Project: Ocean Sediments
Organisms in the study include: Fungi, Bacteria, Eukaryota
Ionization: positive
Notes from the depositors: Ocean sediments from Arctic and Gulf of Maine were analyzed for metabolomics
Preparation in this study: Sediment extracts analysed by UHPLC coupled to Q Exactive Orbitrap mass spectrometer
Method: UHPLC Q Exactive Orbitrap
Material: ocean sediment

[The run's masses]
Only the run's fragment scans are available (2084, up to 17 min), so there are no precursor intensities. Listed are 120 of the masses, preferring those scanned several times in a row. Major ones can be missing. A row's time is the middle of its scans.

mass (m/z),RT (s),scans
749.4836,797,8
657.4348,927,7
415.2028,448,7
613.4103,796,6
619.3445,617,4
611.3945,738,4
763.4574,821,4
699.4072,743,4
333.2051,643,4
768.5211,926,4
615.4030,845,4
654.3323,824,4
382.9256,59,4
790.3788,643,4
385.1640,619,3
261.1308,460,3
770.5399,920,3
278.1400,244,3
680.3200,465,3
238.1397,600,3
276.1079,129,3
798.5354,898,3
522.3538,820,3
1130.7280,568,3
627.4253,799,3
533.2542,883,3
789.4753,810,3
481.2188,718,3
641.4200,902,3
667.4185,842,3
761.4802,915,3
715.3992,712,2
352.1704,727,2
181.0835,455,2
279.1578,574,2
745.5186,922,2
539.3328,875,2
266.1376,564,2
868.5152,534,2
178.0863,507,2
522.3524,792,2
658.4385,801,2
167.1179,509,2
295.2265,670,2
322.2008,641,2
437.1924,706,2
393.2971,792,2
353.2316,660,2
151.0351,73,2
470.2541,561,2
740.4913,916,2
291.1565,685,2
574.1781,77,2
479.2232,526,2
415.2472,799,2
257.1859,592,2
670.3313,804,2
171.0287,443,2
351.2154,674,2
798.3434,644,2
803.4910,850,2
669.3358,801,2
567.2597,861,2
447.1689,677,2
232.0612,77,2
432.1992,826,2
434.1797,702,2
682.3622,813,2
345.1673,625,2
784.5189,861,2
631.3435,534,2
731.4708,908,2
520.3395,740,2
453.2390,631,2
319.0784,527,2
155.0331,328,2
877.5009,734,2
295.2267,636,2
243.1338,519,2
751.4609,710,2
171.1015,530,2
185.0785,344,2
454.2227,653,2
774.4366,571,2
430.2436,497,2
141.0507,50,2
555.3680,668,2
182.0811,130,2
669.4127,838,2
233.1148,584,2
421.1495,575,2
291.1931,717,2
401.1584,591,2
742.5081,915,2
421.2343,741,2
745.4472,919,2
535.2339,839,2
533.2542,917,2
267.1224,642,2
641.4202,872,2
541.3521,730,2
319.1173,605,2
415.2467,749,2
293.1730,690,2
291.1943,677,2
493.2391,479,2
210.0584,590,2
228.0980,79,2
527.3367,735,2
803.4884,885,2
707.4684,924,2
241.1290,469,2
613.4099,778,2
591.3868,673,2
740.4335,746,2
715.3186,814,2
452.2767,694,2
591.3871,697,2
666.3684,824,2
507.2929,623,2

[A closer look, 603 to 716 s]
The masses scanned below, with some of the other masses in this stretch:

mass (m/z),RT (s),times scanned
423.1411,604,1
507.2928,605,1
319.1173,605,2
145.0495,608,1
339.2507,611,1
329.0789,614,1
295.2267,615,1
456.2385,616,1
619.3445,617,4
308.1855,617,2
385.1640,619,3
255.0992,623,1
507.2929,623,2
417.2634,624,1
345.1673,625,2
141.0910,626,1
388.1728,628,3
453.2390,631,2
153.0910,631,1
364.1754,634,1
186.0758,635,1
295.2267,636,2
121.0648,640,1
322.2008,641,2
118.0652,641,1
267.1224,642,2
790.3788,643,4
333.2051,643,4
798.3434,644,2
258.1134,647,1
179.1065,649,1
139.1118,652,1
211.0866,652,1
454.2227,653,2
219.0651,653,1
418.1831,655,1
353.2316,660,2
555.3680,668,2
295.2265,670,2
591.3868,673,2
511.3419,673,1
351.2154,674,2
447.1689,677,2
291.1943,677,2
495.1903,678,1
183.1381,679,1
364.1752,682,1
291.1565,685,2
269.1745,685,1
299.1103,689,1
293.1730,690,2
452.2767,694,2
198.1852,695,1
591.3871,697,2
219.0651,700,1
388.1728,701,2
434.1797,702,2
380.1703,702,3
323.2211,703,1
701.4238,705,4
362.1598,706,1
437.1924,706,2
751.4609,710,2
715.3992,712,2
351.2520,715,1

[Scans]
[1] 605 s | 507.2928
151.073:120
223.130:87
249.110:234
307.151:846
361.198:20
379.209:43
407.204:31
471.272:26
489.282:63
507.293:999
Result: Likely formula C26H44O8 ([M+Na]+, ion C26H44NaO8+).
Peak formulas, by exact mass: 507.293 C26H44NaO8+ (precursor); 489.282 C26H42NaO7+ (loss of H2O); 379.209 C19H32NaO6+; 307.151 C15H24NaO5+; 249.110 C12H18NaO4+; 223.130 C11H20NaO3+; 151.073 C7H12NaO2+

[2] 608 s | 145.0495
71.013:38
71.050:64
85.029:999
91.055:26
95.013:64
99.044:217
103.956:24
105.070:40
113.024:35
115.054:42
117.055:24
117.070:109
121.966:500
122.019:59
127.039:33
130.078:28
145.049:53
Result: Composition C6H9O4+; not identified further.
Peak formulas, by exact mass: 145.049 C6H9O4+ (precursor); 99.044 C5H7O2+ (loss of CH2O2); 95.013 C5H3O2+; 85.029 C4H5O2+ (loss of C2H4O2); 71.050 C4H7O+ (loss of C2H2O3)

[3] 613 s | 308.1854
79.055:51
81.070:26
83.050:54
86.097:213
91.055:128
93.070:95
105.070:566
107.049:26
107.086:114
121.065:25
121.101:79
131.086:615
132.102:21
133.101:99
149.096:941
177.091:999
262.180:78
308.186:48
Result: Putatively C-7-methyl substituted CFA-Ile (C17H25NO4, [M+H]+): CCC(C)C(NC(=O)C1=CC(C)CC2C(=O)CCC12)C(=O)O A positional isomer or stereoisomer could give the same spectrum.
Peak formulas, by exact mass: 308.186 C17H26NO4+ (precursor); 262.180 C16H24NO2+ (loss of CH2O2); 177.091 C11H13O2+; 149.096 C10H13O+; 133.101 C10H13+; 132.102 C6H14NO2+; 131.086 C10H11+; 121.101 C9H13+; 121.065 C8H9O+; 107.086 C8H11+; 107.049 C7H7O+; 105.070 C8H9+; 93.070 C7H9+; 91.055 C7H7+; 86.097 C5H12N+; 83.050 C5H7O+; 81.070 C6H9+; 79.055 C6H7+

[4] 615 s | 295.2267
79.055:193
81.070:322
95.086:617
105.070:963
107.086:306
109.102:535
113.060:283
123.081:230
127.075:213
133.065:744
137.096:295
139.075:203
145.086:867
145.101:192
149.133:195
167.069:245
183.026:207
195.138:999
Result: Composition C18H31O3+; not identified further.
Peak formulas, by exact mass: 195.138 C12H19O2+; 149.133 C11H17+; 145.101 C11H13+; 145.086 C7H13O3+; 139.075 C8H11O2+; 137.096 C9H13O+; 133.065 C9H9O+; 127.075 C7H11O2+; 123.081 C8H11O+; 113.060 C6H9O2+; 109.102 C8H13+; 107.086 C8H11+; 105.070 C8H9+; 95.086 C7H11+; 81.070 C6H9+; 79.055 C6H7+

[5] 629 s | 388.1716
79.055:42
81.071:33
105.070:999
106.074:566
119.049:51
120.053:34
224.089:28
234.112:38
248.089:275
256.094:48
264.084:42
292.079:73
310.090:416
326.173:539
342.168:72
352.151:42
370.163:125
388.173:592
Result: C16H26N3O8+ fits the precursor's mass; [M+H]+ of C16H25N3O8. Structure not assigned.
Peak formulas, by exact mass: 388.173 C16H26N3O8+ (precursor); 370.163 C16H24N3O7+ (loss of H2O); 352.151 C16H22N3O6+ (loss of 2 H2O); 342.168 C15H24N3O6+ (loss of CH2O2); 326.173 C15H24N3O5+ (loss of CH2O3); 292.079 C9H14N3O8+ (loss of C7H12); 264.084 C8H14N3O7+; 256.094 C10H14N3O5+; 119.049 C8H7O+; 105.070 C8H9+; 79.055 C6H7+

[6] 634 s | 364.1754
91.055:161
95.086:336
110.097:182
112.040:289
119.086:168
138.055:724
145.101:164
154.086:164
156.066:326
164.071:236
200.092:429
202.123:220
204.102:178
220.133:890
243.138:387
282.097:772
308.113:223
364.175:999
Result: Composition C19H26NO6+; not identified further.
Peak formulas, by exact mass: 364.175 C19H26NO6+ (precursor); 308.113 C15H18NO6+ (loss of C4H8); 282.097 C13H16NO6+ (loss of C6H10); 243.138 C16H19O2+; 220.133 C13H18NO2+; 204.102 C12H14NO2+; 202.123 C13H16NO+; 200.092 C9H14NO4+; 164.071 C9H10NO2+; 156.066 C7H10NO3+; 154.086 C8H12NO2+; 145.101 C11H13+; 138.055 C7H8NO2+; 119.086 C9H11+; 112.040 C5H6NO2+; 110.097 C7H12N+; 95.086 C7H11+; 91.055 C7H7+

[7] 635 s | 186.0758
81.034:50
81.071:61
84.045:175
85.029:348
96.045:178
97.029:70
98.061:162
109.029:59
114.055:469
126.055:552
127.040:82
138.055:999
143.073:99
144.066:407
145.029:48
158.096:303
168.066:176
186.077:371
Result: Composition C8H12NO4+; not identified further.
Peak formulas, by exact mass: 186.077 C8H12NO4+ (precursor); 168.066 C8H10NO3+ (loss of H2O); 144.066 C6H10NO3+ (loss of C2H2O); 138.055 C7H8NO2+ (loss of CH4O2); 127.040 C6H7O3+ (loss of C2H5NO); 126.055 C6H8NO2+ (loss of C2H4O2); 114.055 C5H8NO2+ (loss of C3H4O2); 109.029 C6H5O2+ (loss of C2H7NO2); 98.061 C5H8NO+ (loss of C3H4O3); 97.029 C5H5O2+ (loss of C3H7NO2); 96.045 C5H6NO+ (loss of C3H6O3); 85.029 C4H5O2+; 84.045 C4H6NO+; 81.071 C6H9+; 81.034 C5H5O+

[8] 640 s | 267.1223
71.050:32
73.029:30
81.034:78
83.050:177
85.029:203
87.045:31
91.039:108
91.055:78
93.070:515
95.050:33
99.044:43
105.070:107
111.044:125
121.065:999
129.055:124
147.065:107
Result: Composition C14H19O5+; not identified further.
Peak formulas, by exact mass: 147.065 C6H11O4+; 129.055 C6H9O3+; 121.065 C8H9O+; 111.044 C6H7O2+; 105.070 C8H9+; 99.044 C5H7O2+; 93.070 C7H9+; 91.055 C7H7+; 91.039 C3H7O3+; 85.029 C4H5O2+; 83.050 C5H7O+; 81.034 C5H5O+

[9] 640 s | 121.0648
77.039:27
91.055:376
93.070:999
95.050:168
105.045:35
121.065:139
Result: Composition C8H9O+; not identified further. Likely class: Benzene and substituted derivatives.
Peak formulas, by exact mass: 121.065 C8H9O+ (precursor); 95.050 C6H7O+ (loss of C2H2); 93.070 C7H9+ (loss of CO); 91.055 C7H7+ (loss of CH2O)

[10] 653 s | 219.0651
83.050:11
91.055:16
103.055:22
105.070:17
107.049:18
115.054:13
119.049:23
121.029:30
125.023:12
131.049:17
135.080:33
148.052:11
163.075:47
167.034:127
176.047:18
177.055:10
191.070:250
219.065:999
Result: Composition C12H11O4+; not identified further.
Peak formulas, by exact mass: 219.065 C12H11O4+ (precursor); 191.070 C11H11O3+ (loss of CO); 167.034 C8H7O4+ (loss of C4H4); 163.075 C10H11O2+ (loss of C2O2); 135.080 C9H11O+ (loss of C3O3); 131.049 C9H7O+ (loss of C3H4O3); 125.023 C6H5O3+ (loss of C6H6O); 121.029 C7H5O2+ (loss of C5H6O2); 119.049 C8H7O+; 115.054 C9H7+; 107.049 C7H7O+; 105.070 C8H9+; 103.055 C8H7+; 91.055 C7H7+; 83.050 C5H7O+

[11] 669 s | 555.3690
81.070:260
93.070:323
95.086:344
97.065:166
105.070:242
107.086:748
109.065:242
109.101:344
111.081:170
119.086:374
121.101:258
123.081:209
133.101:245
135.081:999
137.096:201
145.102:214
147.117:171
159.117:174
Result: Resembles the [M+H-2H2O]+ spectrum of Cucurbitacin IIb (CC(C)(O)CCC(=O)C(C)(O)C1C(O)CC2(C)C3CC=C4C(CC(O)C(O)C4(C)C)C3(C)C(=O)CC12C, m/z 485.3262); the precursor differs by +C4H6O. That gives C34H51O6+. The scaffold is a hypothesis.
Peak formulas, by exact mass: 159.117 C12H15+; 147.117 C11H15+; 145.102 C11H13+; 137.096 C9H13O+; 135.081 C9H11O+; 133.101 C10H13+; 123.081 C8H11O+; 121.101 C9H13+; 119.086 C9H11+; 111.081 C7H11O+; 109.101 C8H13+; 109.065 C7H9O+; 107.086 C8H11+; 105.070 C8H9+; 97.065 C6H9O+; 95.086 C7H11+; 93.070 C7H9+; 81.070 C6H9+

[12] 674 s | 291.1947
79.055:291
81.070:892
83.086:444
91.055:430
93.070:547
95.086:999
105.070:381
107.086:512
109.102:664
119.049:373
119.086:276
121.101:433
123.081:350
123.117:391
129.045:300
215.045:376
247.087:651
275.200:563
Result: Composition C18H27O3+; not identified further.
Peak formulas, by exact mass: 123.117 C9H15+; 123.081 C8H11O+; 121.101 C9H13+; 119.086 C9H11+; 119.049 C8H7O+; 109.102 C8H13+; 107.086 C8H11+; 105.070 C8H9+; 95.086 C7H11+; 93.070 C7H9+; 91.055 C7H7+; 83.086 C6H11+; 81.070 C6H9+; 79.055 C6H7+

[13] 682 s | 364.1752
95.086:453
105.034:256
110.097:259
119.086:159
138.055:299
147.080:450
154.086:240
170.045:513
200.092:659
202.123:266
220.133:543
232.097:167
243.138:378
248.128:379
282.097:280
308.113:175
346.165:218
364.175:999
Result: Composition C19H26NO6+; not identified further.
Peak formulas, by exact mass: 364.175 C19H26NO6+ (precursor); 346.165 C19H24NO5+ (loss of H2O); 308.113 C15H18NO6+ (loss of C4H8); 282.097 C13H16NO6+ (loss of C6H10); 248.128 C14H18NO3+; 243.138 C16H19O2+; 232.097 C13H14NO3+; 220.133 C13H18NO2+; 202.123 C13H16NO+; 200.092 C9H14NO4+; 170.045 C7H8NO4+; 154.086 C8H12NO2+; 147.080 C10H11O+; 138.055 C7H8NO2+; 119.086 C9H11+; 110.097 C7H12N+; 105.034 C7H5O+; 95.086 C7H11+

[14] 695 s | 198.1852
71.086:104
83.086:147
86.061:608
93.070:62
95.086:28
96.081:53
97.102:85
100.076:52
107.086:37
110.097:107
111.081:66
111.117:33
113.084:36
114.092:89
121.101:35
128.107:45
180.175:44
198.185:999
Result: Likely formula C12H23NO ([M+H]+, ion C12H24NO+).
Peak formulas, by exact mass: 198.185 C12H24NO+ (precursor); 180.175 C12H22N+ (loss of H2O); 128.107 C7H14NO+ (loss of C5H10); 121.101 C9H13+; 114.092 C6H12NO+ (loss of C6H12); 111.117 C8H15+ (loss of C4H9NO); 111.081 C7H11O+ (loss of C5H13N); 110.097 C7H12N+ (loss of C5H12O); 107.086 C8H11+; 100.076 C5H10NO+ (loss of C7H14); 97.102 C7H13+; 96.081 C6H10N+; 95.086 C7H11+; 93.070 C7H9+; 86.061 C4H8NO+; 83.086 C6H11+; 71.086 C5H11+

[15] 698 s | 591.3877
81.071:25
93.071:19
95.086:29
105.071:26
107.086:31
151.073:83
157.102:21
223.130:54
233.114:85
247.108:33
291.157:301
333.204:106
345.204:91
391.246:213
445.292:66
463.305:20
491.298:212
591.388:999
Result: Likely formula C32H56O8 ([M+Na]+, ion C32H56NaO8+).
Peak formulas, by exact mass: 591.388 C32H56NaO8+ (precursor); 491.298 C26H44NaO7+; 463.305 C25H44NaO6+; 391.246 C21H36NaO5+; 345.204 C19H30NaO4+; 333.204 C18H30NaO4+; 291.157 C15H24NaO4+; 223.130 C11H20NaO3+; 157.102 C12H13+; 151.073 C7H12NaO2+; 107.086 C8H11+; 105.071 C8H9+; 95.086 C7H11+; 93.071 C7H9+; 81.071 C6H9+

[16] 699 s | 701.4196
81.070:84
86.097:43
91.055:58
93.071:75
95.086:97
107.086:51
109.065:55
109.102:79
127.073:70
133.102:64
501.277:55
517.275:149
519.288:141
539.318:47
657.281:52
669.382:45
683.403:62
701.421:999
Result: Small ions: 133.102 C10H13+, 109.102 C8H13+, 109.065 C7H9O+, 107.086 C8H11+, 95.086 C7H11+, 93.071 C7H9+, 91.055 C7H7+, 86.097 C5H12N+, 81.070 C6H9+. Often a marker: 91.055 (benzyl or tropylium), 86.097 (leucine or isoleucine immonium); isomers are possible.

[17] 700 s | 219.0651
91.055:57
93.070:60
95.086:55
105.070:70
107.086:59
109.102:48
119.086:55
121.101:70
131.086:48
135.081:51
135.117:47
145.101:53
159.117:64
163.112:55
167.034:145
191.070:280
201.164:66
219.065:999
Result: Composition C12H11O4+; not identified further.
Peak formulas, by exact mass: 219.065 C12H11O4+ (precursor); 191.070 C11H11O3+ (loss of CO); 167.034 C8H7O4+ (loss of C4H4); 135.081 C9H11O+ (loss of C3O3); 131.086 C10H11+ (loss of C2O4); 119.086 C9H11+ (loss of C3O4); 105.070 C8H9+; 91.055 C7H7+

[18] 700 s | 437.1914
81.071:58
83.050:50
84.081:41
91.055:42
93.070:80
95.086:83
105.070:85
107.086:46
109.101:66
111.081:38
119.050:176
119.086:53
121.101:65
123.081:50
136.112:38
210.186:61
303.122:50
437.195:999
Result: Small ions: 136.112 C9H14N+, 123.081 C8H11O+, 121.101 C9H13+, 119.086 C9H11+, 111.081 C7H11O+, 109.101 C8H13+, 107.086 C8H11+, 105.070 C8H9+, 95.086 C7H11+, 93.070 C7H9+, 91.055 C7H7+, 84.081 C5H10N+, 83.050 C5H7O+. Often a marker: 91.055 (benzyl or tropylium), 84.081 (lysine or pipecolate immonium); isomers are possible. Formula candidates: C21H29N2O8+ 0.41.

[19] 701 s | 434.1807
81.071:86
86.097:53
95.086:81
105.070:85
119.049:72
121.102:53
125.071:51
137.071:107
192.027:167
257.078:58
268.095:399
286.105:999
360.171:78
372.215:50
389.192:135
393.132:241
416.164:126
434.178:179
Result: Small ions: 137.071 C7H9N2O+, 125.071 C6H9N2O+, 121.102 C9H13+, 105.070 C8H9+, 95.086 C7H11+, 86.097 C5H12N+, 81.071 C6H9+.

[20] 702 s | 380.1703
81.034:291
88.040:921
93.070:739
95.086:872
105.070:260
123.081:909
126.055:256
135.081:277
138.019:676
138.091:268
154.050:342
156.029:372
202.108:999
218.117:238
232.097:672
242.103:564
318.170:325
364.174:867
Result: Likely formula C19H25NO7 ([M+H]+, ion C19H26NO7+).
Peak formulas, by exact mass: 318.170 C18H24NO4+ (loss of CH2O3); 242.103 C11H16NO5+; 232.097 C13H14NO3+; 218.117 C13H16NO2+; 202.108 C9H16NO4+; 156.029 C6H6NO4+; 154.050 C7H8NO3+; 138.091 C8H12NO+; 138.019 C6H4NO3+; 135.081 C9H11O+; 126.055 C6H8NO2+; 123.081 C8H11O+; 105.070 C8H9+; 95.086 C7H11+; 93.070 C7H9+; 88.040 C3H6NO2+; 81.034 C5H5O+

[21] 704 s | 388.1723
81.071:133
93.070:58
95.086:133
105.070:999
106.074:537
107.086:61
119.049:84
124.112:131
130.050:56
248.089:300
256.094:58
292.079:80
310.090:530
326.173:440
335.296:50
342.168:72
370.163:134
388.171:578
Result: Losses from the precursor: H2O to 370.163. Small ions: 130.050 C5H8NO3+, 124.112 C8H14N+, 107.086 C8H11+, 105.070 C8H9+, 95.086 C7H11+, 93.070 C7H9+, 81.071 C6H9+.

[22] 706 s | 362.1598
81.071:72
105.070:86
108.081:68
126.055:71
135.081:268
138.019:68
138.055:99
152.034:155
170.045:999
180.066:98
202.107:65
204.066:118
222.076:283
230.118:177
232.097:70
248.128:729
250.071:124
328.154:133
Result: Composition C19H24NO6+; not identified further.
Peak formulas, by exact mass: 250.071 C12H12NO5+; 248.128 C14H18NO3+; 232.097 C13H14NO3+; 230.118 C14H16NO2+; 222.076 C11H12NO4+; 204.066 C11H10NO3+; 202.107 C9H16NO4+; 180.066 C9H10NO3+; 170.045 C7H8NO4+; 152.034 C7H6NO3+; 138.055 C7H8NO2+; 138.019 C6H4NO3+; 135.081 C9H11O+; 126.055 C6H8NO2+; 108.081 C7H10N+; 105.070 C8H9+; 81.071 C6H9+

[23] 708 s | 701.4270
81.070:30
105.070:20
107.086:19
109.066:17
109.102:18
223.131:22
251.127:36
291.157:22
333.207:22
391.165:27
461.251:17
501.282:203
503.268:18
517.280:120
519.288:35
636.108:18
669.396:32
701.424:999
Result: Small ions: 109.102 C8H13+, 107.086 C8H11+, 105.070 C8H9+, 81.070 C6H9+.

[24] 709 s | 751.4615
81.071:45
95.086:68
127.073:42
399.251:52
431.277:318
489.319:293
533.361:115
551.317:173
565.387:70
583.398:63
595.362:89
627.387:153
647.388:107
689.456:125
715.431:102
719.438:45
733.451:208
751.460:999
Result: Tentative composition C39H68NaO12+.
Peak formulas, by exact mass: 751.460 C39H68NaO12+ (precursor); 733.451 C39H66NaO11+ (loss of H2O); 719.438 C38H64NaO11+ (loss of CH4O); 583.398 C34H56NaO6+; 489.319 C27H46NaO6+; 431.277 C24H40NaO5+; 399.251 C23H36NaO4+; 127.073 C5H12NaO2+; 95.086 C7H11+; 81.071 C6H9+
Ranked candidates for C39H68O12 [M+Na]+: CCC1(C2OC(C3OC(CO)(OCCOC)C(C)CC3C)CC2C)CCC(C2(C)CCC3(CC(O)C(C)C(C(C)C(OC)C(C)C(=O)O)O3)O2)O1: 10%; not listed: 90%

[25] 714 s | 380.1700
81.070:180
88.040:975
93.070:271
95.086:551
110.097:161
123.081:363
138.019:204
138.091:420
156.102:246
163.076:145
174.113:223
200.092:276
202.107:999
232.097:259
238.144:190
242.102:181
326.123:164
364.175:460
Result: Composition C19H26NO7+; not identified further.
Peak formulas, by exact mass: 238.144 C13H20NO3+; 232.097 C13H14NO3+; 202.107 C9H16NO4+; 200.092 C9H14NO4+; 174.113 C8H16NO3+; 163.076 C10H11O2+; 156.102 C8H14NO2+; 138.091 C8H12NO+; 138.019 C6H4NO3+; 123.081 C8H11O+; 110.097 C7H12N+; 95.086 C7H11+; 93.070 C7H9+; 88.040 C3H6NO2+; 81.070 C6H9+

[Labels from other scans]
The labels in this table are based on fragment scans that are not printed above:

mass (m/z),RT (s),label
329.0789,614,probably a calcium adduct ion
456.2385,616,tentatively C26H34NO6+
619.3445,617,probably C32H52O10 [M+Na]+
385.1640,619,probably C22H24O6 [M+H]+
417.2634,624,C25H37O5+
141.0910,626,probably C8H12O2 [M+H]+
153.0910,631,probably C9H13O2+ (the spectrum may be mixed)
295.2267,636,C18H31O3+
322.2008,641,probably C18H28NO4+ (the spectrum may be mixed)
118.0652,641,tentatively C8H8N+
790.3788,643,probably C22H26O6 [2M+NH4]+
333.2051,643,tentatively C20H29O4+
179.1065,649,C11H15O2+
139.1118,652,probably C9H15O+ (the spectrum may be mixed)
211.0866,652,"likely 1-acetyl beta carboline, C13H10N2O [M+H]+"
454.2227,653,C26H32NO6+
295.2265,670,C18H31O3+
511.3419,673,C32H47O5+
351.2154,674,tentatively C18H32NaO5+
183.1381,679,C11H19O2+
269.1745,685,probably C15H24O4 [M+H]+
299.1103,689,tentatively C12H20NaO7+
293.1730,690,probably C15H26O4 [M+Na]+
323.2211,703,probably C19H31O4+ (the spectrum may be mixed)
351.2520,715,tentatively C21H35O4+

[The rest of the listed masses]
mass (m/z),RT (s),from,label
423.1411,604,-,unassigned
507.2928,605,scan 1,probably C26H44O8 [M+Na]+
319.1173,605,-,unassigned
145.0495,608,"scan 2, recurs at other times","C6H9O4+ (perhaps background, or a peak's tail)"
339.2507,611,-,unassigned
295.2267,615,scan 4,C18H31O3+
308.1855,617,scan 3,"putatively C-7-methyl substituted CFA-Ile or an isomer, C17H25NO4 [M+H]+"
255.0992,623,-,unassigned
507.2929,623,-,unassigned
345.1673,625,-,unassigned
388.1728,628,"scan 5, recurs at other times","probably C16H25N3O8 [M+H]+ (perhaps background, or a peak's tail)"
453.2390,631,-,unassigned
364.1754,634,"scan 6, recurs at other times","C19H26NO6+ (perhaps background, or a peak's tail)"
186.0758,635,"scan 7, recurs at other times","C8H12NO4+ (perhaps background, or a peak's tail)"
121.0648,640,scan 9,C8H9O+
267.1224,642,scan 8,C14H19O5+
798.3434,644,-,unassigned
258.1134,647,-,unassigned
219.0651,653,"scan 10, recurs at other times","C12H11O4+ (perhaps background, or a peak's tail)"
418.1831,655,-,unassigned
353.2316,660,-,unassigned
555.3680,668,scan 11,C34H51O6+
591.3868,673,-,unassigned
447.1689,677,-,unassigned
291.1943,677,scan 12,C18H27O3+
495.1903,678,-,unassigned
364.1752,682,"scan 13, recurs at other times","C19H26NO6+ (perhaps background, or a peak's tail)"
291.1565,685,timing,probably [M+Na]+ of the molecule that gives 269.1745 (C15H24O4)
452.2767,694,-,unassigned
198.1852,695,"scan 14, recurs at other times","probably C12H23NO [M+H]+ (perhaps background, or a peak's tail)"
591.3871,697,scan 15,probably C32H56O8 [M+Na]+
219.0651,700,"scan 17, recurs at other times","C12H11O4+ (perhaps background, or a peak's tail)"
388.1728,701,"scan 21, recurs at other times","unassigned (perhaps background, or a peak's tail)"
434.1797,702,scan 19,unassigned
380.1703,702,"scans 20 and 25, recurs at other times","probably C19H25NO7 [M+H]+ (perhaps background, or a peak's tail)"
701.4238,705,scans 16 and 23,unassigned
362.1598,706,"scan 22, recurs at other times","C19H24NO6+ (perhaps background, or a peak's tail)"
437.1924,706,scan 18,unassigned
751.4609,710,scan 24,tentatively C39H68NaO12+
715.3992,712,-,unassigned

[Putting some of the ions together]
- At 685 s, 2 masses probably come from one molecule, C15H24O4: 269.1745 [M+H]+ and 291.1565 [M+Na]+.